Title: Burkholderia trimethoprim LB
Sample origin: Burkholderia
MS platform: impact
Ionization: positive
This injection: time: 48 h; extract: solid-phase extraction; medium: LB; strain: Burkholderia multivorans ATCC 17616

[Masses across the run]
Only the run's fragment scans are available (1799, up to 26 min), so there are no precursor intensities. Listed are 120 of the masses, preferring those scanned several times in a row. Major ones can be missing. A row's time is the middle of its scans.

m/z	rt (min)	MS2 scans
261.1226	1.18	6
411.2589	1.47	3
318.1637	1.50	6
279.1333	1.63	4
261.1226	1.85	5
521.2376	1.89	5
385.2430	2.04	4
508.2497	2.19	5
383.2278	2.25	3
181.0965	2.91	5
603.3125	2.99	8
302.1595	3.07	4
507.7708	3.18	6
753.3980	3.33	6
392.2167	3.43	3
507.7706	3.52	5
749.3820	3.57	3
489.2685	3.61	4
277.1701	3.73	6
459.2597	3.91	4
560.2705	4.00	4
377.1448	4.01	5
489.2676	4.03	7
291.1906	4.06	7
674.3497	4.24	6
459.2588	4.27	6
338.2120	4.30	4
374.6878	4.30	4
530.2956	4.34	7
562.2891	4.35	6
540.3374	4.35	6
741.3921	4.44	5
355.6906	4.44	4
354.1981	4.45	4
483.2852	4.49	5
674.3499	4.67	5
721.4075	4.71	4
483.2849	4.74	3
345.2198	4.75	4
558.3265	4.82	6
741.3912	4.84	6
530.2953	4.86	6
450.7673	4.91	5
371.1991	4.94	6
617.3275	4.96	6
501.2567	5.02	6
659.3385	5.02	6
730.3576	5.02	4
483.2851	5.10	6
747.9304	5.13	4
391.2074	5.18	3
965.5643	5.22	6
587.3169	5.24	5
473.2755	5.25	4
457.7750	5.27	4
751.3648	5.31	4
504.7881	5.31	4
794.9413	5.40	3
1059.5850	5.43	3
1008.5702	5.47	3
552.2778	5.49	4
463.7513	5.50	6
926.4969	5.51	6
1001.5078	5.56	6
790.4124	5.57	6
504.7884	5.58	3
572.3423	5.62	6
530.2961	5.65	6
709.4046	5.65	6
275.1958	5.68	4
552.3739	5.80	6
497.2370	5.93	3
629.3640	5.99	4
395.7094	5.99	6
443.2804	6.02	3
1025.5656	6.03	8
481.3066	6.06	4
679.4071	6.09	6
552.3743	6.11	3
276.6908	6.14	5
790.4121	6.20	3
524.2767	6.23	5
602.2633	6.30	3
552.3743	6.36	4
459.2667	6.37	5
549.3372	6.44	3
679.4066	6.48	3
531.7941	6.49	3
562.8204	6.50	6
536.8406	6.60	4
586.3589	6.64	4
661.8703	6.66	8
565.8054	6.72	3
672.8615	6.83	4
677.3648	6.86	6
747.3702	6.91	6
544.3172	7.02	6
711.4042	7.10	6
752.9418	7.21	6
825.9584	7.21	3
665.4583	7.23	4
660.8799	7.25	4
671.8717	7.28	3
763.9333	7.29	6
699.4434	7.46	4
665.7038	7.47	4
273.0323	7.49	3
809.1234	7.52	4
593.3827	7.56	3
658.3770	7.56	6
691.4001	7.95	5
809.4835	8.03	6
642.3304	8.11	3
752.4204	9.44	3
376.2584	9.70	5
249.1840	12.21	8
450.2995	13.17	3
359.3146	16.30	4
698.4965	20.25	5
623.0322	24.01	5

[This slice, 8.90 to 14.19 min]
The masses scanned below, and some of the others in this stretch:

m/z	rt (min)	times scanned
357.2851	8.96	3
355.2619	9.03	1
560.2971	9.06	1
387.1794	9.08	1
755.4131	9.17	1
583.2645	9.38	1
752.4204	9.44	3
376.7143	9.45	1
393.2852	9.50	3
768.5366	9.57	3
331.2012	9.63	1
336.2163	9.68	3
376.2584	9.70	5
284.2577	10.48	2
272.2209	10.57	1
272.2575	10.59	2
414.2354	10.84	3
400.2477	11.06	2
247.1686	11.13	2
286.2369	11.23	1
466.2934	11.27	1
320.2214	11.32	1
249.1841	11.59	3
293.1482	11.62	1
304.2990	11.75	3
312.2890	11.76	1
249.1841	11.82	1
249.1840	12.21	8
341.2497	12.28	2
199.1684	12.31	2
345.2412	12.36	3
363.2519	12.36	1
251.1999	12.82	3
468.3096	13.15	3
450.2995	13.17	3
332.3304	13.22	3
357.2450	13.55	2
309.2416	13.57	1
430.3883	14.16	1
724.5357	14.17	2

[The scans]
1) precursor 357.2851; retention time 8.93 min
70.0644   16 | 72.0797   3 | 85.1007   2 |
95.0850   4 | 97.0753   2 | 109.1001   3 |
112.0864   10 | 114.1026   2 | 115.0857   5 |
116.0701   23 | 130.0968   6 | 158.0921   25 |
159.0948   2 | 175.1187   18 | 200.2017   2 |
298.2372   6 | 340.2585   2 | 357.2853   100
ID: [M+H]+, C18H36N4O3, CCCCCCCCCCCC(=O)NC(CCCN=C(N)N)C(=O)O, Arg-C12:0 [level 2] Chain, branch and double-bond positions are not determined.
Fragment ions: m/z 70.0644 C4H8N+ | m/z 72.0797 C4H10N+ | m/z 85.1007 C6H13+ | m/z 95.0850 C7H11+ | m/z 97.0753 C5H9N2+ | m/z 109.1001 C8H13+ | m/z 112.0864 C5H10N3+ | m/z 114.1026 C5H12N3+ | m/z 115.0857 C5H11N2O+ | m/z 116.0701 C5H10NO2+ | m/z 130.0968 C5H12N3O+ | m/z 158.0921 C6H12N3O2+ | m/z 175.1187 C6H15N4O2+ | m/z 298.2372 C17H32NO3+ | m/z 340.2585 C18H34N3O3+ | m/z 357.2853 C18H37N4O3+ (precursor)

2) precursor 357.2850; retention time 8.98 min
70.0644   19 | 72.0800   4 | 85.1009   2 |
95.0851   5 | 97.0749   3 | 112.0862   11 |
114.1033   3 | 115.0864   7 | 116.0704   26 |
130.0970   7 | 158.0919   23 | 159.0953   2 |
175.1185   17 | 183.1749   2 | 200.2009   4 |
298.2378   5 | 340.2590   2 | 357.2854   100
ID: Neutral formula C18H36N4O3 ([M+H]+); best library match Arg-C12:0, SMILES CCCCCCCCCCCC(=O)NC(CCCN=C(N)N)C(=O)O. Chain isomers are possible.
Fragment ions: m/z 70.0644 C4H8N+ | m/z 72.0800 C4H10N+ | m/z 85.1009 C6H13+ | m/z 95.0851 C7H11+ | m/z 97.0749 C5H9N2+ | m/z 112.0862 C5H10N3+ | m/z 115.0864 C5H11N2O+ | m/z 116.0704 C5H10NO2+ | m/z 130.0970 C5H12N3O+ | m/z 158.0919 C6H12N3O2+ | m/z 175.1185 C6H15N4O2+ | m/z 200.2009 C12H26NO+ | m/z 340.2590 C18H34N3O3+ | m/z 357.2854 C18H37N4O3+ (precursor)

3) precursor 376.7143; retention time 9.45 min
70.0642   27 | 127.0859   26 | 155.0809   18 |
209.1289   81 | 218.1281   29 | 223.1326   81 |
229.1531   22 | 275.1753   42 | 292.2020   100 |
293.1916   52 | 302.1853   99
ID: Small ions: 155.0809 C7H11N2O2+, 127.0859 C6H11N2O+. No confident formula. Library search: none.

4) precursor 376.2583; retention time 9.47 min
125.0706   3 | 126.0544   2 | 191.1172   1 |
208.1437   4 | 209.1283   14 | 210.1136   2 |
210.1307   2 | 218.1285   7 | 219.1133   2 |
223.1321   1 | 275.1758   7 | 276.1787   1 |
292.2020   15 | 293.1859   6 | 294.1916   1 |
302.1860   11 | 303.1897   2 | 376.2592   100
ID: The ion is C21H34N3O3+. Estimated probability 0.94.
Fragment ions: m/z 125.0706 C6H9N2O+ | m/z 126.0544 C6H8NO2+ | m/z 191.1172 C11H15N2O+ | m/z 208.1437 C11H18N3O+ | m/z 209.1283 C11H17N2O2+ | m/z 218.1285 C12H16N3O+ | m/z 223.1321 C13H19O3+ | m/z 292.2020 C16H26N3O2+ | m/z 293.1859 C16H25N2O3+ | m/z 302.1860 C17H24N3O2+ | m/z 376.2592 C21H34N3O3+ (precursor)

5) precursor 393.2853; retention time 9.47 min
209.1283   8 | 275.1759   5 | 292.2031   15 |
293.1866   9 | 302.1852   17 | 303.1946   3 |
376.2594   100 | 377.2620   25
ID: Tentatively CC(C)(C)C(=O)Nc1cc(NC(=O)C(C)(C)C)cc(NC(=O)C(C)(C)C)c1 (C21H33N3O3, [M+NH4]+). Estimated probability 0.67.
Candidates for C21H33N3O3 [M+NH4]+, with the chance of each: CC(C)(C)C(=O)Nc1cc(NC(=O)C(C)(C)C)cc(NC(=O)C(C)(C)C)c1 0.67 | N-[3,5-bis(2-methylbutanoylamino)phenyl]-2-methylbutanamide, CCC(C)C(=O)Nc1cc(NC(=O)C(C)CC)cc(NC(=O)C(C)CC)c1 0.05 | not listed 0.28
Fragment ions: m/z 209.1283 C11H17N2O2+ | m/z 292.2031 C18H28O3+• | m/z 376.2594 C21H34N3O3+

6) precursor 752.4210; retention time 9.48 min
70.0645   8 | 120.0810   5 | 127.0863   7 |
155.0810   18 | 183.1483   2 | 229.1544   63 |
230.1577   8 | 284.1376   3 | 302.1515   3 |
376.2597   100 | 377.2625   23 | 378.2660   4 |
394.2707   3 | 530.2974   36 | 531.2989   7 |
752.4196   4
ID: Small ions: 155.0810 C7H11N2O2+, 127.0863 C6H11N2O+, 70.0645 C4H8N+. No confident formula. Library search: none.

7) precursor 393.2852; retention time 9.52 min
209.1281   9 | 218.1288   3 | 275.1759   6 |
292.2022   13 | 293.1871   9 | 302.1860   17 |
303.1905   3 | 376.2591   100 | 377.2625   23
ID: The ion is C21H37N4O3+. Estimated probability 0.97.
Fragment ions: m/z 209.1281 C11H17N2O2+ | m/z 292.2022 C18H28O3+• | m/z 302.1860 C19H26O3+• | m/z 376.2591 C21H34N3O3+

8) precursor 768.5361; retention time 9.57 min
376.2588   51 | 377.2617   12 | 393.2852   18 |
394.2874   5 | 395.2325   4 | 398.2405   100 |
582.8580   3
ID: Comes out with scan 5, and together they fit one molecule, C21H33N3O3, as [M+NH4]+ there and [2M+NH4]+ here. So this ion is probably C42H70N7O6+.
Fragment ions: m/z 376.2588 C21H34N3O3+ | m/z 393.2852 C21H37N4O3+

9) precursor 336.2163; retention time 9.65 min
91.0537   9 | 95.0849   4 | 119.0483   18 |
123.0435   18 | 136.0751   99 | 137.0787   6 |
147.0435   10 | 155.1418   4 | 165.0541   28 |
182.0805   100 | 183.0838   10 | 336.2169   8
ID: Putatively C10:0 N-Acyl Tyrosine (C19H29NO4, [M+H]+): CCCCCCCCCC(=O)NC(Cc1ccc(O)cc1)C(=O)O Isomers are not excluded.
Fragment ions: m/z 91.0537 C7H7+ benzyl/tropylium | m/z 95.0849 C7H11+ | m/z 119.0483 C8H7O+ | m/z 123.0435 C7H7O2+ | m/z 136.0751 C8H10NO+ tyrosine immonium | m/z 147.0435 C9H7O2+ | m/z 155.1418 C10H19O+ from *C(=O)CCCCCCCCC | m/z 165.0541 C9H9O3+ from *C(Cc1ccc(O)cc1)C(=O)O | m/z 182.0805 C9H12NO3+ from *NC(Cc1ccc(O)cc1)C(=O)O | m/z 336.2169 C19H30NO4+ (precursor)

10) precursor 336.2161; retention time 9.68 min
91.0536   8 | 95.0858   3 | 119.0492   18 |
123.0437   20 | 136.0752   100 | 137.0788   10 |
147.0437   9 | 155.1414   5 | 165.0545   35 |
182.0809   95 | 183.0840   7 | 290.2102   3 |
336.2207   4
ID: Putatively C10:0 N-Acyl Tyrosine (C19H29NO4, [M+H]+): CCCCCCCCCC(=O)NC(Cc1ccc(O)cc1)C(=O)O Stereochemistry is not determined.
Fragment ions: m/z 91.0536 C7H7+ benzyl/tropylium | m/z 95.0858 C7H11+ | m/z 119.0492 C8H7O+ | m/z 123.0437 C7H7O2+ | m/z 136.0752 C8H10NO+ tyrosine immonium | m/z 147.0437 C9H7O2+ | m/z 165.0545 C9H9O3+ from *C(Cc1ccc(O)cc1)C(=O)O | m/z 182.0809 C9H12NO3+ from *NC(Cc1ccc(O)cc1)C(=O)O | m/z 290.2102 C18H28NO2+

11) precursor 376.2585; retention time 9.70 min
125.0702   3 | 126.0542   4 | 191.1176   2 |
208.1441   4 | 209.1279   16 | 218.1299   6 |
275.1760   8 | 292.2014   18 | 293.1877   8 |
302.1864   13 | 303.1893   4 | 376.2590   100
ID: Likely CC(C)(C)C(=O)Nc1cc(NC(=O)C(C)(C)C)cc(NC(=O)C(C)(C)C)c1 (C21H33N3O3, [M+H]+). Estimated probability 0.71.
Candidates for C21H33N3O3 [M+H]+, with the chance of each: CC(C)(C)C(=O)Nc1cc(NC(=O)C(C)(C)C)cc(NC(=O)C(C)(C)C)c1 0.71 | not listed 0.29
Fragment ions: m/z 125.0702 C6H9N2O+ | m/z 126.0542 C6H8NO2+ | m/z 191.1176 C11H15N2O+ | m/z 208.1441 C11H18N3O+ | m/z 209.1279 C11H17N2O2+ | m/z 218.1299 C14H18O2+• | m/z 292.2014 C16H26N3O2+ from *Nc1cc(NC(=O)C(C)(C)C)cc(NC(=O)C(C)(C)C)c1 | m/z 293.1877 C19H23N3+• | m/z 376.2590 C21H34N3O3+ (precursor)

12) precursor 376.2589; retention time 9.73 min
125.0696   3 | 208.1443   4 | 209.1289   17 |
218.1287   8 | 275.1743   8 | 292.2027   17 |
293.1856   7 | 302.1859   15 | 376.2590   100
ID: Likely CC(C)(C)C(=O)Nc1cc(NC(=O)C(C)(C)C)cc(NC(=O)C(C)(C)C)c1 (C21H33N3O3, [M+H]+). Estimated probability 0.70.
Candidates for C21H33N3O3 [M+H]+, with the chance of each: CC(C)(C)C(=O)Nc1cc(NC(=O)C(C)(C)C)cc(NC(=O)C(C)(C)C)c1 0.70 | not listed 0.30
Fragment ions: m/z 125.0696 C6H9N2O+ | m/z 208.1443 C11H18N3O+ | m/z 218.1287 C12H16N3O+ | m/z 275.1743 C16H23N2O2+ from *c1cc(NC(=O)C(C)(C)C)cc(NC(=O)C(C)(C)C)c1 | m/z 292.2027 C18H28O3+• | m/z 293.1856 C16H25N2O3+ | m/z 302.1859 C17H24N3O2+ | m/z 376.2590 C21H34N3O3+ (precursor)

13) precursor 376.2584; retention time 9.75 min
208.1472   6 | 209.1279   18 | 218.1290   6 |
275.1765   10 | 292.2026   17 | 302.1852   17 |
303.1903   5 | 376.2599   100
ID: Tentatively CC(C)(C)C(=O)Nc1cc(NC(=O)C(C)(C)C)cc(NC(=O)C(C)(C)C)c1 (C21H33N3O3, [M+H]+). Estimated probability 0.69.
Candidates for C21H33N3O3 [M+H]+, with the chance of each: CC(C)(C)C(=O)Nc1cc(NC(=O)C(C)(C)C)cc(NC(=O)C(C)(C)C)c1 0.69 | not listed 0.31
Fragment ions: m/z 209.1279 C11H17N2O2+ | m/z 218.1290 C12H16N3O+ | m/z 292.2026 C18H28O3+• | m/z 302.1852 C17H24N3O2+ | m/z 376.2599 C21H34N3O3+ (precursor)

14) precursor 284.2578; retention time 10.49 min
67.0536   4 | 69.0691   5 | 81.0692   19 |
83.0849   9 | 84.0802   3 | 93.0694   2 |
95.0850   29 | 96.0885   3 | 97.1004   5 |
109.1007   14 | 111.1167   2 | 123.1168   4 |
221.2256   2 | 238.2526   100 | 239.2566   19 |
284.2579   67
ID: Likely formula C17H33NO2 ([M+H]+, ion C17H34NO2+). Estimated probability 0.96.
Candidates for C17H33NO2 [M+H]+, with the chance of each: CCCCCCCCCCCC1CCCC(C(=O)O)N1 (in silico) 0.09 | CCCCCCC=CCCCCCCCC(N)C(=O)O (in silico) 0.08 | 5-dodecylpyrrolidine-2-carboxylic acid, CCCCCCCCCCCCC1CCC(C(=O)O)N1 0.08 | not listed 0.75
Fragment ions: m/z 67.0536 C5H7+ | m/z 69.0691 C5H9+ | m/z 81.0692 C6H9+ | m/z 83.0849 C6H11+ | m/z 95.0850 C7H11+ | m/z 97.1004 C7H13+ | m/z 109.1007 C8H13+ | m/z 238.2526 C16H32N+ | m/z 284.2579 C17H34NO2+ (precursor)

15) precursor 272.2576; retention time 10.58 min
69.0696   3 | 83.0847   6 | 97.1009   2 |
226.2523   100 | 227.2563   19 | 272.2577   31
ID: [M+H]+ of C16H33NO2; a weak lead is 2-aminohexadecanoic acid, CCCCCCCCCCCCCCC(N)C(=O)O or something close to it. Estimated probability 0.53. Class: Carboxylic acids and derivatives.
Fragment ions: m/z 83.0847 C6H11+ | m/z 226.2523 C15H32N+ | m/z 272.2577 C16H34NO2+ (precursor)

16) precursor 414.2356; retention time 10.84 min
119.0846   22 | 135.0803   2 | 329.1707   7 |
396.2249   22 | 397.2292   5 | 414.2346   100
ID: Neutral losses: H2O to 396.2249. Small ions: 135.0803 C9H11O+. No confident formula. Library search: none.

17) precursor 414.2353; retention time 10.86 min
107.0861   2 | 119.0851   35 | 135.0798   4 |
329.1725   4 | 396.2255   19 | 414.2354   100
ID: Neutral losses: H2O to 396.2255. Small ions: 135.0798 C9H11O+, 119.0851 C9H11+. Ranked ion formulas (unconfirmed): C21H33N3NaO4+, score 0.17. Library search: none.

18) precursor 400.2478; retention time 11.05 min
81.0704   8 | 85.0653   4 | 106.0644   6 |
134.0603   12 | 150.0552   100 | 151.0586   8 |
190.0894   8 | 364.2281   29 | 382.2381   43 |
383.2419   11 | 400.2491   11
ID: Likely formula C24H33NO4 ([M+H]+, ion C24H34NO4+). Estimated probability 0.88.
Candidates for C24H33NO4 [M+H]+, with the chance of each: CC(=CCCC(C)=CCc1cc(C(=O)O)ccc1N)CCC=C(C)CCC(=O)O (in silico) 0.17 | not listed 0.83
Fragment ions: m/z 81.0704 C6H9+ | m/z 85.0653 C5H9O+ | m/z 106.0644 C7H8N+ | m/z 134.0603 C8H8NO+ | m/z 150.0552 C8H8NO2+ | m/z 400.2491 C24H34NO4+ (precursor)

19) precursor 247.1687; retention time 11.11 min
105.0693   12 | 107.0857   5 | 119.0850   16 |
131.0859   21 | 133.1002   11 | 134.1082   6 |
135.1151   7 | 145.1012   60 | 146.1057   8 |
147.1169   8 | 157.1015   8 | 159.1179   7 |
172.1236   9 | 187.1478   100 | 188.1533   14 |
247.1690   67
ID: The ion is C16H23O2+. Estimated probability 1.00.
Fragment ions: m/z 105.0693 C8H9+ | m/z 107.0857 C8H11+ | m/z 119.0850 C9H11+ | m/z 131.0859 C10H11+ | m/z 133.1002 C10H13+ | m/z 145.1012 C11H13+ | m/z 147.1169 C11H15+ | m/z 157.1015 C12H13+ | m/z 187.1478 C14H19+ | m/z 247.1690 C16H23O2+ (precursor)

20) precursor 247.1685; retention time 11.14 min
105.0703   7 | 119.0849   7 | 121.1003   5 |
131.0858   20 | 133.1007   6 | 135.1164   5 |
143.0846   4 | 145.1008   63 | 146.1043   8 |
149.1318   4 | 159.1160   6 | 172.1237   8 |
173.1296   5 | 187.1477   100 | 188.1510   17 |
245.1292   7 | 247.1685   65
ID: The ion is C16H23O2+. Estimated probability 1.00.
Fragment ions: m/z 105.0703 C8H9+ | m/z 119.0849 C9H11+ | m/z 121.1003 C9H13+ | m/z 131.0858 C10H11+ | m/z 133.1007 C10H13+ | m/z 135.1164 C10H15+ | m/z 143.0846 C11H11+ | m/z 145.1008 C11H13+ | m/z 149.1318 C11H17+ | m/z 159.1160 C12H15+ | m/z 187.1477 C14H19+ | m/z 247.1685 C16H23O2+ (precursor)

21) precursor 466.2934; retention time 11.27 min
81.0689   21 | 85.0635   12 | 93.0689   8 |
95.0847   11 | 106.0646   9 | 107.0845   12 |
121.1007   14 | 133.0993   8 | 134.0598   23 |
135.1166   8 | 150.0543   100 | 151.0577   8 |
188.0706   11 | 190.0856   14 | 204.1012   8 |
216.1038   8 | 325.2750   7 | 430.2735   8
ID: Likely formula C29H39NO4 ([M+H]+, ion C29H40NO4+). Estimated probability 0.71.
Fragment ions: m/z 81.0689 C6H9+ | m/z 93.0689 C7H9+ | m/z 95.0847 C7H11+ | m/z 106.0646 C7H8N+ | m/z 107.0845 C8H11+ | m/z 121.1007 C9H13+ | m/z 134.0598 C8H8NO+ | m/z 135.1166 C10H15+ | m/z 150.0543 C8H8NO2+ | m/z 188.0706 C11H10NO2+ | m/z 190.0856 C11H12NO2+ | m/z 204.1012 C12H14NO2+ | m/z 430.2735 C29H36NO2+

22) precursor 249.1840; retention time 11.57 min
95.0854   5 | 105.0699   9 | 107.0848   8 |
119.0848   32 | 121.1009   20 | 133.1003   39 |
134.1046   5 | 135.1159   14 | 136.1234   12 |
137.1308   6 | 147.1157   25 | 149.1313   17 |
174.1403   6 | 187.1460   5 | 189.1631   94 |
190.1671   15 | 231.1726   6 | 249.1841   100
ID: The ion is C16H25O2+. Estimated probability 1.00.
Fragment ions: m/z 95.0854 C7H11+ | m/z 105.0699 C8H9+ | m/z 107.0848 C8H11+ | m/z 119.0848 C9H11+ | m/z 121.1009 C9H13+ | m/z 133.1003 C10H13+ | m/z 135.1159 C10H15+ | m/z 147.1157 C11H15+ | m/z 149.1313 C11H17+ | m/z 189.1631 C14H21+ | m/z 249.1841 C16H25O2+ (precursor)

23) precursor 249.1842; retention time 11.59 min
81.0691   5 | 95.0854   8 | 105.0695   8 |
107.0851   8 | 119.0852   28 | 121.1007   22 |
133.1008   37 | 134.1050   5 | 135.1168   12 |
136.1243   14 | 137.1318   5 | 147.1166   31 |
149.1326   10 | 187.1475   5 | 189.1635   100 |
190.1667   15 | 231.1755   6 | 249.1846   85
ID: The ion is C16H25O2+. Estimated probability 1.00.
Fragment ions: m/z 81.0691 C6H9+ | m/z 95.0854 C7H11+ | m/z 105.0695 C8H9+ | m/z 107.0851 C8H11+ | m/z 119.0852 C9H11+ | m/z 121.1007 C9H13+ | m/z 133.1008 C10H13+ | m/z 135.1168 C10H15+ | m/z 137.1318 C10H17+ | m/z 147.1166 C11H15+ | m/z 149.1326 C11H17+ | m/z 187.1475 C14H19+ | m/z 189.1635 C14H21+ | m/z 249.1846 C16H25O2+ (precursor)

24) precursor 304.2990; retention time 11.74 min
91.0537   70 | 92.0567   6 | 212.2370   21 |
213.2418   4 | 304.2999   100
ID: [M]+ of C21H38N; a weak lead is Benzododecinium, CCCCCCCCCCCC[N+](C)(C)Cc1ccccc1 or something close to it. Estimated probability 0.64.
Fragment ions: m/z 91.0537 C7H7+ | m/z 212.2370 C14H30N+ | m/z 304.2999 C21H38N+ (precursor)

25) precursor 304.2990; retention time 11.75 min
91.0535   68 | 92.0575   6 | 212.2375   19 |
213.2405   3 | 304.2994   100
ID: [M]+ of C21H38N; a weak lead is Benzododecinium, CCCCCCCCCCCC[N+](C)(C)Cc1ccccc1 or something close to it. Estimated probability 0.64.
Fragment ions: m/z 91.0535 C7H7+ | m/z 212.2375 C14H30N+ | m/z 304.2994 C21H38N+ (precursor)

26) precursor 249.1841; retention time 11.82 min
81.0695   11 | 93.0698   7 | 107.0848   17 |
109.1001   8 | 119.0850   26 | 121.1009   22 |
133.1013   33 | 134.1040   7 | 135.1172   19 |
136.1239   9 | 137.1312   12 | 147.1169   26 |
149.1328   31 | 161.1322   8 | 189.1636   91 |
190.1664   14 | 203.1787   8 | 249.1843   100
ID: The ion is C16H25O2+. Estimated probability 1.00.
Fragment ions: m/z 81.0695 C6H9+ | m/z 93.0698 C7H9+ | m/z 107.0848 C8H11+ | m/z 109.1001 C8H13+ | m/z 119.0850 C9H11+ | m/z 121.1009 C9H13+ | m/z 133.1013 C10H13+ | m/z 135.1172 C10H15+ | m/z 137.1312 C10H17+ | m/z 147.1169 C11H15+ | m/z 149.1328 C11H17+ | m/z 161.1322 C12H17+ | m/z 189.1636 C14H21+ | m/z 203.1787 C15H23+ | m/z 249.1843 C16H25O2+ (precursor)

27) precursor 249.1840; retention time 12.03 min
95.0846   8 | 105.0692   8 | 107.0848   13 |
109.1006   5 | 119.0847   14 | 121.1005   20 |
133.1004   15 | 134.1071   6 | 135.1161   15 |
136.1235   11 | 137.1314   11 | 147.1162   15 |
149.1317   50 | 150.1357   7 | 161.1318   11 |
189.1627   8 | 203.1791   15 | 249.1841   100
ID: The ion is C16H25O2+. Estimated probability 1.00.
Fragment ions: m/z 95.0846 C7H11+ | m/z 105.0692 C8H9+ | m/z 107.0848 C8H11+ | m/z 109.1006 C8H13+ | m/z 119.0847 C9H11+ | m/z 121.1005 C9H13+ | m/z 133.1004 C10H13+ | m/z 135.1161 C10H15+ | m/z 137.1314 C10H17+ | m/z 147.1162 C11H15+ | m/z 149.1317 C11H17+ | m/z 161.1318 C12H17+ | m/z 189.1627 C14H21+ | m/z 203.1791 C15H23+ | m/z 249.1841 C16H25O2+ (precursor)

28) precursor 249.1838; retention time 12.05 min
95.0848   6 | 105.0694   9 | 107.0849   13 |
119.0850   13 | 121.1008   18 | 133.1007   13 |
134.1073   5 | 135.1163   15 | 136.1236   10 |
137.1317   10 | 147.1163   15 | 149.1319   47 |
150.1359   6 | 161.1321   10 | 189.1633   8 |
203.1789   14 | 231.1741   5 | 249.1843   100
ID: The ion is C16H25O2+. Estimated probability 1.00.
Fragment ions: m/z 95.0848 C7H11+ | m/z 105.0694 C8H9+ | m/z 107.0849 C8H11+ | m/z 119.0850 C9H11+ | m/z 121.1008 C9H13+ | m/z 133.1007 C10H13+ | m/z 135.1163 C10H15+ | m/z 137.1317 C10H17+ | m/z 147.1163 C11H15+ | m/z 149.1319 C11H17+ | m/z 161.1321 C12H17+ | m/z 189.1633 C14H21+ | m/z 203.1789 C15H23+ | m/z 231.1741 C16H23O+ | m/z 249.1843 C16H25O2+ (precursor)

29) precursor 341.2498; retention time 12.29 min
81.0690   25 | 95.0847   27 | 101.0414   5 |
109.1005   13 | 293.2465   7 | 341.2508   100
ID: Ion formula probably C20H37O2S+. Estimated probability 0.66.
Fragment ions: m/z 81.0690 C6H9+ | m/z 95.0847 C7H11+ | m/z 101.0414 C5H9S+ | m/z 109.1005 C8H13+ | m/z 293.2465 C19H33O2+ | m/z 341.2508 C20H37O2S+ (precursor)

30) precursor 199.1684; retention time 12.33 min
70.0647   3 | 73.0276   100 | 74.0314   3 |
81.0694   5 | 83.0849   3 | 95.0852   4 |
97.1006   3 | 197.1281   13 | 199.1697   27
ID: Likely the lipid FA 12:1 (C12H22O2, [M+H]+). Estimated probability 0.85.
Fragment ions: m/z 73.0276 C3H5O2+ | m/z 81.0694 C6H9+ | m/z 199.1697 C12H23O2+ (precursor)

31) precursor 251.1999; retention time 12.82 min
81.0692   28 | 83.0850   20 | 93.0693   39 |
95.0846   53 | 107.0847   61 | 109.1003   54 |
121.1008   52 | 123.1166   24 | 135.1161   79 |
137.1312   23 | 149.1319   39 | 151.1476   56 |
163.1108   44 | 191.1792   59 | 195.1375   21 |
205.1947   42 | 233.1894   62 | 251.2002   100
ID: Likely formula C16H26O2 ([M+H]+, ion C16H27O2+). Estimated probability 0.82.
Candidates for C16H26O2 [M+H]+, with the chance of each: 3,7,10,11-tetramethyldodeca-2,4,10-trienoic acid, CC(C=CCC(C)CCC(C)=C(C)C)=CC(=O)O 0.09 | 3,7,11-trimethyltrideca-2,4,10-trienoic acid, CCC(C)=CCCC(C)CC=CC(C)=CC(=O)O 0.07 | Sclareolide, CC1(C)CCCC2(C)C1CCC1(C)OC(=O)CC12 0.04 | not listed 0.80
Fragment ions: m/z 81.0692 C6H9+ | m/z 83.0850 C6H11+ | m/z 93.0693 C7H9+ | m/z 95.0846 C7H11+ | m/z 107.0847 C8H11+ | m/z 109.1003 C8H13+ | m/z 121.1008 C9H13+ | m/z 123.1166 C9H15+ | m/z 135.1161 C10H15+ | m/z 137.1312 C10H17+ | m/z 149.1319 C11H17+ | m/z 151.1476 C11H19+ | m/z 163.1108 C11H15O+ | m/z 191.1792 C14H23+ | m/z 195.1375 C12H19O2+ | m/z 205.1947 C15H25+ | m/z 233.1894 C16H25O+ | m/z 251.2002 C16H27O2+ (precursor)

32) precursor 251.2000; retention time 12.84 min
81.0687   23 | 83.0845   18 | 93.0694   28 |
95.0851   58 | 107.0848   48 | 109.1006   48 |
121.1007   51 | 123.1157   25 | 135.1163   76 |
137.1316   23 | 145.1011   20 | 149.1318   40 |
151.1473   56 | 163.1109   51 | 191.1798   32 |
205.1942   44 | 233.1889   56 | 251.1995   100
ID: Likely formula C16H26O2 ([M+H]+, ion C16H27O2+). Estimated probability 0.82.
Candidates for C16H26O2 [M+H]+, with the chance of each: 3,7,10,11-tetramethyldodeca-2,4,10-trienoic acid, CC(C=CCC(C)CCC(C)=C(C)C)=CC(=O)O 0.09 | 3,7,11-trimethyltrideca-2,4,10-trienoic acid, CCC(C)=CCCC(C)CC=CC(C)=CC(=O)O 0.07 | Sclareolide, CC1(C)CCCC2(C)C1CCC1(C)OC(=O)CC12 0.04 | not listed 0.80
Fragment ions: m/z 81.0687 C6H9+ | m/z 83.0845 C6H11+ | m/z 93.0694 C7H9+ | m/z 95.0851 C7H11+ | m/z 107.0848 C8H11+ | m/z 109.1006 C8H13+ | m/z 121.1007 C9H13+ | m/z 123.1157 C9H15+ | m/z 135.1163 C10H15+ | m/z 137.1316 C10H17+ | m/z 149.1318 C11H17+ | m/z 151.1473 C11H19+ | m/z 163.1109 C11H15O+ | m/z 191.1798 C14H23+ | m/z 205.1942 C15H25+ | m/z 233.1889 C16H25O+ | m/z 251.1995 C16H27O2+ (precursor)

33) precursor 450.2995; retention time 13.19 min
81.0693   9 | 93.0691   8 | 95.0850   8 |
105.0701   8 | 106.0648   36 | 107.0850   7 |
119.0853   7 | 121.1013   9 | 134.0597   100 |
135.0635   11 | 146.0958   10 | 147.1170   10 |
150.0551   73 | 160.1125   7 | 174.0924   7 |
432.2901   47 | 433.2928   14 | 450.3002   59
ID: Ion formula probably C29H40NO3+. Estimated probability 0.70.
Fragment ions: m/z 81.0693 C6H9+ | m/z 93.0691 C7H9+ | m/z 95.0850 C7H11+ | m/z 105.0701 C8H9+ | m/z 106.0648 C7H8N+ | m/z 107.0850 C8H11+ | m/z 119.0853 C9H11+ | m/z 121.1013 C9H13+ | m/z 134.0597 C8H8NO+ | m/z 146.0958 C10H12N+ | m/z 147.1170 C11H15+ | m/z 150.0551 C8H8NO2+ | m/z 160.1125 C11H14N+ | m/z 450.3002 C29H40NO3+ (precursor)

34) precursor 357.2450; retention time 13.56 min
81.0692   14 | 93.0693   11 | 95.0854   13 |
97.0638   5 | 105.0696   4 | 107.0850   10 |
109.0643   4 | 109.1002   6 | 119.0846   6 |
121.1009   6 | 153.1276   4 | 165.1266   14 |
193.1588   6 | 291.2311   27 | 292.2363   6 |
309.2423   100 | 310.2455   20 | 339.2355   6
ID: Precursor ion composition C20H37O3S+; no structure assigned.
Fragment ions: m/z 81.0692 C6H9+ | m/z 93.0693 C7H9+ | m/z 95.0854 C7H11+ | m/z 97.0638 C6H9O+ | m/z 105.0696 C8H9+ | m/z 107.0850 C8H11+ | m/z 109.0643 C7H9O+ | m/z 109.1002 C8H13+ | m/z 119.0846 C9H11+ | m/z 121.1009 C9H13+ | m/z 153.1276 C10H17O+ | m/z 165.1266 C11H17O+ | m/z 193.1588 C13H21O+ | m/z 291.2311 C19H31O2+ | m/z 309.2423 C19H33O3+

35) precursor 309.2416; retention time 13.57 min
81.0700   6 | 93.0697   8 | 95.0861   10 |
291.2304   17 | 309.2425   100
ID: Likely formula C19H32O3 ([M+H]+, ion C19H33O3+). Estimated probability 0.89.
Fragment ions: m/z 81.0700 C6H9+ | m/z 93.0697 C7H9+ | m/z 95.0861 C7H11+ | m/z 291.2304 C19H31O2+ | m/z 309.2425 C19H33O3+ (precursor)

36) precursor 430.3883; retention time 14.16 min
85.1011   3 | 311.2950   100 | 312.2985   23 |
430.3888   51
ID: The ion is C25H52NO4+.

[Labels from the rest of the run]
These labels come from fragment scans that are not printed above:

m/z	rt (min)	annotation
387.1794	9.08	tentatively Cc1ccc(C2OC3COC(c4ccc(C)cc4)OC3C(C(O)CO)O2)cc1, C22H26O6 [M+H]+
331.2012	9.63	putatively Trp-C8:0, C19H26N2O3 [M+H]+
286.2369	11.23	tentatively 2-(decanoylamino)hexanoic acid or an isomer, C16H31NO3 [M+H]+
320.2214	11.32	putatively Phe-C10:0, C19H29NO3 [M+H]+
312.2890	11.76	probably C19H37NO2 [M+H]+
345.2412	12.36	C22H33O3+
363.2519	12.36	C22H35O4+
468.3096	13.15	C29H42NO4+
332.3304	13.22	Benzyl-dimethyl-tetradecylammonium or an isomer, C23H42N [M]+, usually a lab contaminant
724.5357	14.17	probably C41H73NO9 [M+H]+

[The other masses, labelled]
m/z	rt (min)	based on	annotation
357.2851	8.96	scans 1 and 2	putatively Arg-C12:0 or an isomer, C18H36N4O3 [M+H]+
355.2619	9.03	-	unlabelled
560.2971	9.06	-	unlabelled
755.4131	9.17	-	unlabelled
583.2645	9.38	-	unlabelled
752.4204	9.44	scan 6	unlabelled
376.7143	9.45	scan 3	unlabelled
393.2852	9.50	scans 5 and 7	tentatively CC(C)(C)C(=O)Nc1cc(NC(=O)C(C)(C)C)cc(NC(=O)C(C)(C)C)c1, C21H33N3O3 [M+NH4]+, usually a lab contaminant
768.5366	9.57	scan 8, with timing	probably [2M+NH4]+ of the molecule that gives 393.2852 (C21H33N3O3), usually a lab contaminant
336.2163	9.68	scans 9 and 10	putatively C10:0 N-Acyl Tyrosine, C19H29NO4 [M+H]+
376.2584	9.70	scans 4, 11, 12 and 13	likely CC(C)(C)C(=O)Nc1cc(NC(=O)C(C)(C)C)cc(NC(=O)C(C)(C)C)c1, C21H33N3O3 [M+H]+, usually a lab contaminant
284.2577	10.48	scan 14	probably C17H33NO2 [M+H]+
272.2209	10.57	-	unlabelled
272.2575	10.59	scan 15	tentatively 2-aminohexadecanoic acid or an isomer, C16H33NO2 [M+H]+
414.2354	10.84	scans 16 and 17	unlabelled
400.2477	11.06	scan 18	probably C24H33NO4 [M+H]+
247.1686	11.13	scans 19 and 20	C16H23O2+
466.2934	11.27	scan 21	probably C29H39NO4 [M+H]+
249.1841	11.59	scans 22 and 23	C16H25O2+
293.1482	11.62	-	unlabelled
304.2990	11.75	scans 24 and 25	tentatively Benzododecinium or an isomer, C21H38N [M]+, usually a lab contaminant
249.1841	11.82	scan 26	C16H25O2+
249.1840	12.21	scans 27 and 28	C16H25O2+
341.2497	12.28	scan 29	tentatively C20H37O2S+
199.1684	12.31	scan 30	likely FA 12:1, C12H22O2 [M+H]+
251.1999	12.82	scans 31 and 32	probably C16H26O2 [M+H]+
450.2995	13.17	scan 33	tentatively C29H40NO3+
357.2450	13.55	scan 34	C20H37O3S+
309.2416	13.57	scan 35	probably C19H32O3 [M+H]+
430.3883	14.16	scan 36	probably C25H52NO4+

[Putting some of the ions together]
- At 9.50 min, 2 masses probably come from one molecule, tentatively CC(C)(C)C(=O)Nc1cc(NC(=O)C(C)(C)C)cc(NC(=O)C(C)(C)C)c1 (C21H33N3O3), usually a lab contaminant: 393.2852 [M+NH4]+ and 768.5366 [2M+NH4]+.